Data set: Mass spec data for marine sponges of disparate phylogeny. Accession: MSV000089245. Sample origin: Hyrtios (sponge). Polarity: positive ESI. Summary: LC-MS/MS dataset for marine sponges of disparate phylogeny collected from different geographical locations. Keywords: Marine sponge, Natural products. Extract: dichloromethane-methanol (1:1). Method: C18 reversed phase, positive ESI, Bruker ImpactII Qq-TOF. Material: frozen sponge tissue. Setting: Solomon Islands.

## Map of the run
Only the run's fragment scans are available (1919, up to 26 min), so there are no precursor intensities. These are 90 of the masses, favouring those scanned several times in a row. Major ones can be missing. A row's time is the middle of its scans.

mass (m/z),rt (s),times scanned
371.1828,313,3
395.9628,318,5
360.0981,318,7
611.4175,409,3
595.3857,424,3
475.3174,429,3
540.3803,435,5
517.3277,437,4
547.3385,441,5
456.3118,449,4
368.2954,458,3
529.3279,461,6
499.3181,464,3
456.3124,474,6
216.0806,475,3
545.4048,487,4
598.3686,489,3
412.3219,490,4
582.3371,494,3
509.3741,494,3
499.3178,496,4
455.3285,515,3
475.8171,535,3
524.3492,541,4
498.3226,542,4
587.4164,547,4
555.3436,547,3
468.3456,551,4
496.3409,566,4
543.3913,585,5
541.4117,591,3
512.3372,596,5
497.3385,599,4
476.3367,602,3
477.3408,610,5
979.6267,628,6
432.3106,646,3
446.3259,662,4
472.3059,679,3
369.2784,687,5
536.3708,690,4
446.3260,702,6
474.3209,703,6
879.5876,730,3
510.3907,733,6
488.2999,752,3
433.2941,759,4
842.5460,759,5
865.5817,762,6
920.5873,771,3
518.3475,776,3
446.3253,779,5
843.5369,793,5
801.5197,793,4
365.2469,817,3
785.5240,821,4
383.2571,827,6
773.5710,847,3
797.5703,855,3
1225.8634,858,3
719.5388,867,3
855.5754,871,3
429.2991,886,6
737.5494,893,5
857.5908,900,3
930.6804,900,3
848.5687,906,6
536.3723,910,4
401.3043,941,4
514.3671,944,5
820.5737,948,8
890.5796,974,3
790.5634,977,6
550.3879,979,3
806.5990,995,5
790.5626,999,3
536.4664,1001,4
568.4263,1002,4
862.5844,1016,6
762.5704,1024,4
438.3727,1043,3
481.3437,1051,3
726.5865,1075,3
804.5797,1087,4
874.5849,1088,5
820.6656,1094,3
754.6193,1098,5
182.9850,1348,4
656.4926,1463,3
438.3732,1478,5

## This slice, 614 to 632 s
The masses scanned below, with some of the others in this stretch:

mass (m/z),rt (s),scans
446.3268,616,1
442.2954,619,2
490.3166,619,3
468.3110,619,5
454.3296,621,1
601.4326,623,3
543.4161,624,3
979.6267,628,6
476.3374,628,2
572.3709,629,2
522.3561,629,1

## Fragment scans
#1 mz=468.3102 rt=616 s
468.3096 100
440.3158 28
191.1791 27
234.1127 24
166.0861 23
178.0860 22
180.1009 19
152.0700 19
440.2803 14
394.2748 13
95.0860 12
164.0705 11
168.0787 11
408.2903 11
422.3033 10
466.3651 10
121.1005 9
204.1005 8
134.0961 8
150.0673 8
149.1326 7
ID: Composition C29H42NO4+; not identified further.
Peak formulas, by exact mass:
- 95.0860: C7H11+
- 121.1005: C9H13+
- 134.0961: C9H12N+
- 149.1326: C11H17+
- 150.0673: C9H10O2+•
- 152.0700: C8H10NO2+
- 164.0705: C9H10NO2+
- 166.0861: C9H12NO2+
- 178.0860: C10H12NO2+
- 180.1009: C10H14NO2+
- 204.1005: C12H14NO2+
- 234.1127: C13H16NO3+
- 394.2748: C26H36NO2+ (loss of C3H6O2)
- 408.2903: C27H38NO2+ (loss of C2H4O2)
- 422.3033: C28H40NO2+ (loss of CH2O2)
- 440.2803: C27H38NO4+ (loss of C2H4)
- 440.3158: C28H42NO3+ (loss of CO)
- 468.3096: precursor

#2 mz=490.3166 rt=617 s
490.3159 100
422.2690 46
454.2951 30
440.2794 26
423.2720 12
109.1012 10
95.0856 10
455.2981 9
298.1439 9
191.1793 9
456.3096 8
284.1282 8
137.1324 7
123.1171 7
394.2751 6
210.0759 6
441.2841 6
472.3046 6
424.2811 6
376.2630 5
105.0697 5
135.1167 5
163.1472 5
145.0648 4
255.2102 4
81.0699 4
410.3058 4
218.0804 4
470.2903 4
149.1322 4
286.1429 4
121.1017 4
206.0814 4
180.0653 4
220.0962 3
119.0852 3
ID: Likely formula C28H43NO6 ([M+H]+, ion C28H44NO6+).
Peak formulas, by exact mass:
- 81.0699: C6H9+
- 95.0856: C7H11+
- 105.0697: C8H9+
- 109.1012: C8H13+
- 119.0852: C9H11+
- 121.1017: C9H13+
- 123.1171: C9H15+
- 135.1167: C10H15+
- 137.1324: C10H17+
- 145.0648: C10H9O+
- 149.1322: C11H17+
- 163.1472: C12H19+
- 180.0653: C9H10NO3+
- 206.0814: C11H12NO3+
- 210.0759: C10H12NO4+
- 218.0804: C12H12NO3+
- 220.0962: C12H14NO3+
- 255.2102: C19H27+
- 286.1429: C17H20NO3+
- 376.2630: C26H34NO+
- 394.2751: C26H36NO2+
- 410.3058: C27H40NO2+ (loss of CH4O4)
- 422.2690: C27H36NO3+
- 424.2811: C24H40O6+•
- 440.2794: C27H38NO4+
- 454.2951: C28H40NO4+ (loss of 2 H2O)
- 472.3046: C28H42NO5+ (loss of H2O)
- 490.3159: precursor

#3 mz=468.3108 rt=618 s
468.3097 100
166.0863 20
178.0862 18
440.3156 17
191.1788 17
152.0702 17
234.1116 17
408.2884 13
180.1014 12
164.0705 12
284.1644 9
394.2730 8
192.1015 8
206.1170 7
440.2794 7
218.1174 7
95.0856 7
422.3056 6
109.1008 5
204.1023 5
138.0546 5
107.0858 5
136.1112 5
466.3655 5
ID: Composition C29H42NO4+; not identified further.
Peak formulas, by exact mass:
- 95.0856: C7H11+
- 107.0858: C8H11+
- 109.1008: C8H13+
- 136.1112: C9H14N+
- 138.0546: C7H8NO2+
- 152.0702: C8H10NO2+
- 164.0705: C9H10NO2+
- 166.0863: C9H12NO2+
- 178.0862: C10H12NO2+
- 180.1014: C10H14NO2+
- 192.1015: C11H14NO2+
- 204.1023: C12H14NO2+
- 206.1170: C12H16NO2+
- 218.1174: C13H16NO2+
- 234.1116: C13H16NO3+
- 284.1644: C18H22NO2+
- 394.2730: C26H36NO2+ (loss of C3H6O2)
- 408.2884: C27H38NO2+ (loss of C2H4O2)
- 422.3056: C28H40NO2+ (loss of CH2O2)
- 440.2794: C27H38NO4+ (loss of C2H4)
- 440.3156: C28H42NO3+ (loss of CO)
- 468.3097: precursor

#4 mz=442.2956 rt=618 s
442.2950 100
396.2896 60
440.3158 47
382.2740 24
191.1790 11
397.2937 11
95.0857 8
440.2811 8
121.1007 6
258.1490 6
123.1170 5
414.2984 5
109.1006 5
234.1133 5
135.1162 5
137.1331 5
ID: Likely formula C27H39NO4 ([M+H]+, ion C27H40NO4+).
Peak formulas, by exact mass:
- 95.0857: C7H11+
- 109.1006: C8H13+
- 121.1007: C9H13+
- 123.1170: C9H15+
- 135.1162: C10H15+
- 137.1331: C10H17+
- 258.1490: C16H20NO2+
- 382.2740: C25H36NO2+ (loss of C2H4O2)
- 396.2896: C26H38NO2+ (loss of CH2O2)
- 414.2984: C26H40NO3+ (loss of CO)
- 442.2950: precursor

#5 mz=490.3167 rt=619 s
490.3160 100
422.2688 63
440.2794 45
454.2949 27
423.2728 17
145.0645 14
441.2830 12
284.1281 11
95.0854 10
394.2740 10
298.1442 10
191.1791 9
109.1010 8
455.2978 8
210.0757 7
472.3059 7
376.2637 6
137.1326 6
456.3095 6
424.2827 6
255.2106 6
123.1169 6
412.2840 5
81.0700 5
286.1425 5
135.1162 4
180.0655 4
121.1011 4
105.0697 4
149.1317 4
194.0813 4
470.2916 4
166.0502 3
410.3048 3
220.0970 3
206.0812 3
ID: Likely formula C28H43NO6 ([M+H]+, ion C28H44NO6+).
Peak formulas, by exact mass:
- 81.0700: C6H9+
- 95.0854: C7H11+
- 105.0697: C8H9+
- 109.1010: C8H13+
- 121.1011: C9H13+
- 123.1169: C9H15+
- 135.1162: C10H15+
- 137.1326: C10H17+
- 145.0645: C10H9O+
- 149.1317: C11H17+
- 166.0502: C8H8NO3+
- 180.0655: C9H10NO3+
- 194.0813: C10H12NO3+
- 206.0812: C11H12NO3+
- 210.0757: C10H12NO4+
- 220.0970: C12H14NO3+
- 255.2106: C19H27+
- 286.1425: C17H20NO3+
- 376.2637: C26H34NO+
- 394.2740: C26H36NO2+
- 410.3048: C27H40NO2+ (loss of CH4O4)
- 412.2840: C26H38NO3+ (loss of C2H6O3)
- 422.2688: C27H36NO3+
- 424.2827: C27H38NO3+
- 440.2794: C27H38NO4+
- 454.2949: C28H40NO4+ (loss of 2 H2O)
- 472.3059: C28H42NO5+ (loss of H2O)
- 490.3160: precursor

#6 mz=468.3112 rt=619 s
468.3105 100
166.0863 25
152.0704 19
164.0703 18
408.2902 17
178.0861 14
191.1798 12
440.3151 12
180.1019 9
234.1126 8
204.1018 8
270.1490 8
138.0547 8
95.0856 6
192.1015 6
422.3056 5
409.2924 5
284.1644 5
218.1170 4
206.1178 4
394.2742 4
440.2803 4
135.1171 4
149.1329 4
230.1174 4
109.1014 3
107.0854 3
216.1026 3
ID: Composition C29H42NO4+; not identified further. Likely class: Prenol lipids.
Peak formulas, by exact mass:
- 95.0856: C7H11+
- 107.0854: C8H11+
- 109.1014: C8H13+
- 135.1171: C10H15+
- 138.0547: C7H8NO2+
- 149.1329: C11H17+
- 152.0704: C8H10NO2+
- 164.0703: C9H10NO2+
- 166.0863: C9H12NO2+
- 178.0861: C10H12NO2+
- 180.1019: C10H14NO2+
- 192.1015: C11H14NO2+
- 204.1018: C12H14NO2+
- 206.1178: C12H16NO2+
- 218.1170: C13H16NO2+
- 230.1174: C14H16NO2+
- 234.1126: C13H16NO3+
- 270.1490: C17H20NO2+
- 284.1644: C18H22NO2+
- 394.2742: C26H36NO2+ (loss of C3H6O2)
- 408.2902: C27H38NO2+ (loss of C2H4O2)
- 422.3056: C28H40NO2+ (loss of CH2O2)
- 440.2803: C27H38NO4+ (loss of C2H4)
- 440.3151: C28H42NO3+ (loss of CO)
- 468.3105: precursor

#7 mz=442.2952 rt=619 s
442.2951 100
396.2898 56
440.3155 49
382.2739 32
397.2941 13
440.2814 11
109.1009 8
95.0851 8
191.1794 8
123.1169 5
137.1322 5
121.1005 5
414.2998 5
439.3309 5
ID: Likely formula C27H39NO4 ([M+H]+, ion C27H40NO4+).
Peak formulas, by exact mass:
- 95.0851: C7H11+
- 109.1009: C8H13+
- 121.1005: C9H13+
- 123.1169: C9H15+
- 137.1322: C10H17+
- 382.2739: C25H36NO2+ (loss of C2H4O2)
- 396.2898: C26H38NO2+ (loss of CH2O2)
- 414.2998: C26H40NO3+ (loss of CO)
- 442.2951: precursor

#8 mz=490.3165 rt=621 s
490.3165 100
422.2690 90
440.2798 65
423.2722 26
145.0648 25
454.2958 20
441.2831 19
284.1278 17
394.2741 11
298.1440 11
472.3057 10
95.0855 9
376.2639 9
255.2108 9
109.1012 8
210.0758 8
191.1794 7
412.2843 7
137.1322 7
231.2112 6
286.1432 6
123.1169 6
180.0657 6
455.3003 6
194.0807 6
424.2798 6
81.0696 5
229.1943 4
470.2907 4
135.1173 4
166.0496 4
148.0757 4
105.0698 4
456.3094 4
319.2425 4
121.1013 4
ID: Likely formula C28H43NO6 ([M+H]+, ion C28H44NO6+).
Peak formulas, by exact mass:
- 81.0696: C6H9+
- 95.0855: C7H11+
- 105.0698: C8H9+
- 109.1012: C8H13+
- 121.1013: C9H13+
- 123.1169: C9H15+
- 135.1173: C10H15+
- 137.1322: C10H17+
- 145.0648: C10H9O+
- 148.0757: C9H10NO+
- 166.0496: C8H8NO3+
- 180.0657: C9H10NO3+
- 194.0807: C10H12NO3+
- 210.0758: C10H12NO4+
- 229.1943: C17H25+
- 231.2112: C17H27+
- 255.2108: C19H27+
- 286.1432: C17H20NO3+
- 376.2639: C26H34NO+
- 394.2741: C26H36NO2+
- 412.2843: C26H38NO3+ (loss of C2H6O3)
- 422.2690: C27H36NO3+
- 440.2798: C27H38NO4+
- 454.2958: C28H40NO4+ (loss of 2 H2O)
- 472.3057: C28H42NO5+ (loss of H2O)
- 490.3165: precursor

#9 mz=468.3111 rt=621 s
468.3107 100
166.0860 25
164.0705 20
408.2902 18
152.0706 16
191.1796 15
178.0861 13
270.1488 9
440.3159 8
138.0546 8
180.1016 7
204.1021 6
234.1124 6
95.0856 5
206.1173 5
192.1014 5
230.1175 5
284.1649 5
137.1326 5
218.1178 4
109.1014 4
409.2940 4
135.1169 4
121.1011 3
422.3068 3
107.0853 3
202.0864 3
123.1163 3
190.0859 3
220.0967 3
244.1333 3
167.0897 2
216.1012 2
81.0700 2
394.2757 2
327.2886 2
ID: Composition C29H42NO4+; not identified further. Likely class: Prenol lipids.
Peak formulas, by exact mass:
- 81.0700: C6H9+
- 95.0856: C7H11+
- 107.0853: C8H11+
- 109.1014: C8H13+
- 121.1011: C9H13+
- 123.1163: C9H15+
- 135.1169: C10H15+
- 137.1326: C10H17+
- 138.0546: C7H8NO2+
- 152.0706: C8H10NO2+
- 164.0705: C9H10NO2+
- 166.0860: C9H12NO2+
- 178.0861: C10H12NO2+
- 180.1016: C10H14NO2+
- 190.0859: C11H12NO2+
- 192.1014: C11H14NO2+
- 202.0864: C12H12NO2+
- 204.1021: C12H14NO2+
- 206.1173: C12H16NO2+
- 216.1012: C13H14NO2+
- 218.1178: C13H16NO2+
- 220.0967: C12H14NO3+
- 230.1175: C14H16NO2+
- 234.1124: C13H16NO3+
- 244.1333: C15H18NO2+
- 270.1488: C17H20NO2+
- 284.1649: C18H22NO2+
- 408.2902: C27H38NO2+ (loss of C2H4O2)
- 440.3159: C28H42NO3+ (loss of CO)
- 468.3107: precursor

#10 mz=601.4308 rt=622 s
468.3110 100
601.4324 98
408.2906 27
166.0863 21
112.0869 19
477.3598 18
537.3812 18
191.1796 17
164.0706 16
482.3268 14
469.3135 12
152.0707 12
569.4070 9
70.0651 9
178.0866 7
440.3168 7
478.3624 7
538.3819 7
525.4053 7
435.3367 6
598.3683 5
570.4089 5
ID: Fragments with one fitting formula: 152.0707 C8H10NO2+, 70.0651 C4H8N+.

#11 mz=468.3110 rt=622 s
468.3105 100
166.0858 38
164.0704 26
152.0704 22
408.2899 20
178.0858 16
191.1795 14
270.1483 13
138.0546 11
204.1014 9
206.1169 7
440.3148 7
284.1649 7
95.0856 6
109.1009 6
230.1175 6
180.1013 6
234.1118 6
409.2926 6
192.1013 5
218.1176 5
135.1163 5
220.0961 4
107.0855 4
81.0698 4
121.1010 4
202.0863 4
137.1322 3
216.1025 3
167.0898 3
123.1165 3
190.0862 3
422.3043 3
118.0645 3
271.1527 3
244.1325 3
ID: Composition C29H42NO4+; not identified further. Likely class: Prenol lipids.
Peak formulas, by exact mass:
- 81.0698: C6H9+
- 95.0856: C7H11+
- 107.0855: C8H11+
- 109.1009: C8H13+
- 118.0645: C8H8N+
- 121.1010: C9H13+
- 123.1165: C9H15+
- 135.1163: C10H15+
- 137.1322: C10H17+
- 138.0546: C7H8NO2+
- 152.0704: C8H10NO2+
- 164.0704: C9H10NO2+
- 166.0858: C9H12NO2+
- 178.0858: C10H12NO2+
- 180.1013: C10H14NO2+
- 190.0862: C11H12NO2+
- 192.1013: C11H14NO2+
- 202.0863: C12H12NO2+
- 204.1014: C12H14NO2+
- 206.1169: C12H16NO2+
- 216.1025: C13H14NO2+
- 218.1176: C13H16NO2+
- 220.0961: C12H14NO3+
- 230.1175: C14H16NO2+
- 234.1118: C13H16NO3+
- 244.1325: C15H18NO2+
- 270.1483: C17H20NO2+
- 284.1649: C18H22NO2+
- 408.2899: C27H38NO2+ (loss of C2H4O2)
- 422.3043: C28H40NO2+ (loss of CH2O2)
- 440.3148: C28H42NO3+ (loss of CO)
- 468.3105: precursor

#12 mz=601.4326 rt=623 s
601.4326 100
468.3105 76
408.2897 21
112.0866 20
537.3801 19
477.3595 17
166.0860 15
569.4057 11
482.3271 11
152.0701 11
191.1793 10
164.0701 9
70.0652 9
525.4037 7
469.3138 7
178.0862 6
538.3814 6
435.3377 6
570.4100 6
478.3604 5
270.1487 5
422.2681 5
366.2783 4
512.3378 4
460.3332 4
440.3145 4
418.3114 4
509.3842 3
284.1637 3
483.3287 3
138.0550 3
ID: Losses from the precursor: CH4O to 569.4057. Fragments with one fitting formula: 70.0652 C4H8N+.

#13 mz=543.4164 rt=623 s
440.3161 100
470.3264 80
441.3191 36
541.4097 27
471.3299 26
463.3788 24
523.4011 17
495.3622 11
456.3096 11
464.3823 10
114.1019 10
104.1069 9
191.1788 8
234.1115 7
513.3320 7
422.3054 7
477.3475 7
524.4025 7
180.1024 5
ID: Fragments with one fitting formula: 114.1019 C5H12N3+, 104.1069 C5H14NO+.

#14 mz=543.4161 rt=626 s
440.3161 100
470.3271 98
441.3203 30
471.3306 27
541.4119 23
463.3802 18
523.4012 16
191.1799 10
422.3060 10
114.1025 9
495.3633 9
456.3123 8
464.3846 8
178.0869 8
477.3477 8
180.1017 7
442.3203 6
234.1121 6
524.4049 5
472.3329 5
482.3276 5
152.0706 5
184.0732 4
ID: Tentative formulas, best first: C33H55N2O4+, score 0.18.

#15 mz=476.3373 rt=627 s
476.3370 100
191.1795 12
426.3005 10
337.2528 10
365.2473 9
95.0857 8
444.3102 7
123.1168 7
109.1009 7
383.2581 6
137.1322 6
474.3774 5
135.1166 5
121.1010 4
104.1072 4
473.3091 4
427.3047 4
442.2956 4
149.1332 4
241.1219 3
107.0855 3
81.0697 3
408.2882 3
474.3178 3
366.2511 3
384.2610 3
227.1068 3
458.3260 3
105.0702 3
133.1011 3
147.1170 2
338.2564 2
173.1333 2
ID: Composition C28H46NO5+; not identified further.
Peak formulas, by exact mass:
- 81.0697: C6H9+
- 95.0857: C7H11+
- 104.1072: C5H14NO+
- 105.0702: C8H9+
- 107.0855: C8H11+
- 109.1009: C8H13+
- 121.1010: C9H13+
- 123.1168: C9H15+
- 133.1011: C10H13+
- 135.1166: C10H15+
- 137.1322: C10H17+
- 147.1170: C11H15+
- 227.1068: C15H15O2+
- 241.1219: C16H17O2+
- 365.2473: C25H33O2+
- 383.2581: C25H35O3+
- 408.2882: C27H38NO2+
- 426.3005: C27H40NO3+
- 442.2956: C27H40NO4+
- 444.3102: C27H42NO4+ (loss of CH4O)
- 458.3260: C28H44NO4+ (loss of H2O)
- 476.3370: precursor

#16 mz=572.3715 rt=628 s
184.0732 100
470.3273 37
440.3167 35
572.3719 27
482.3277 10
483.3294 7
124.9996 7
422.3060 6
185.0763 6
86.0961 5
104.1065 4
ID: lysophosphatidylcholine; LPC 22:4; C30H54NO7P; [M+H]+. Double-bond position and branching are not determined.
Peak formulas, by exact mass:
- 86.0961: C5H12N+
- 104.1065: C5H14NO+
- 124.9996: C2H6O4P+
- 184.0732: C5H15NO4P+
- 422.3060: C28H40NO2+
- 440.3167: C28H42NO3+
- 470.3273: C29H44NO4+
- 482.3277: C30H44NO4+
- 572.3719: precursor

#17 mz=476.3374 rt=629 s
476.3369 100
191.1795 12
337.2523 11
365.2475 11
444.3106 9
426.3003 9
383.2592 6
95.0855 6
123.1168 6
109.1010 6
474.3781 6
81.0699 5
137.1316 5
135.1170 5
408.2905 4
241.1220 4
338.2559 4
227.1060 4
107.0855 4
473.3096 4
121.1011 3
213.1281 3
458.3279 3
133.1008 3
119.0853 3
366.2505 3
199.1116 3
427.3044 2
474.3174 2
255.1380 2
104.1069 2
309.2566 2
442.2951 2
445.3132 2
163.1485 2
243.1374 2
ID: Composition C28H46NO5+; not identified further.
Peak formulas, by exact mass:
- 81.0699: C6H9+
- 95.0855: C7H11+
- 104.1069: C5H14NO+
- 107.0855: C8H11+
- 109.1010: C8H13+
- 119.0853: C9H11+
- 121.1011: C9H13+
- 123.1168: C9H15+
- 133.1008: C10H13+
- 135.1170: C10H15+
- 137.1316: C10H17+
- 163.1485: C12H19+
- 199.1116: C14H15O+
- 227.1060: C15H15O2+
- 241.1220: C16H17O2+
- 243.1374: C16H19O2+
- 255.1380: C17H19O2+
- 309.2566: C23H33+
- 365.2475: C25H33O2+
- 383.2592: C25H35O3+
- 408.2905: C27H38NO2+
- 426.3003: C27H40NO3+
- 442.2951: C27H40NO4+
- 444.3106: C27H42NO4+ (loss of CH4O)
- 458.3279: C28H44NO4+ (loss of H2O)
- 476.3369: precursor

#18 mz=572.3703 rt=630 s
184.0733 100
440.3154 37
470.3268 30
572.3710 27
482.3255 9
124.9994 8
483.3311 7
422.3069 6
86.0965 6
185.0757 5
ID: Composition C30H55NO7P+; not identified further. Likely class: Glycerophospholipids.
Peak formulas, by exact mass:
- 86.0965: C5H12N+
- 124.9994: C2H6O4P+
- 184.0733: C5H15NO4P+
- 440.3154: C28H42NO3+
- 470.3268: C29H44NO4+
- 572.3710: precursor

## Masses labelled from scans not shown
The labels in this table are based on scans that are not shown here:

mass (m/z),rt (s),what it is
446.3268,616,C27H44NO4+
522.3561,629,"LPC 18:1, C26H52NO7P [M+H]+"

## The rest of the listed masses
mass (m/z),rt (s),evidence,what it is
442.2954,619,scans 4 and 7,probably C27H39NO4 [M+H]+
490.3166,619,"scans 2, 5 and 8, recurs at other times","probably C28H43NO6 [M+H]+ (perhaps background, or a peak's tail)"
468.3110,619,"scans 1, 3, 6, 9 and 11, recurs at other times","C29H42NO4+ (perhaps background, or a peak's tail)"
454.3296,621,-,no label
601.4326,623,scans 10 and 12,no label
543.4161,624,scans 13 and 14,no label
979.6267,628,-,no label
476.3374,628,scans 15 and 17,C28H46NO5+
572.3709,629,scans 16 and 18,"LPC 22:4, C30H54NO7P [M+H]+"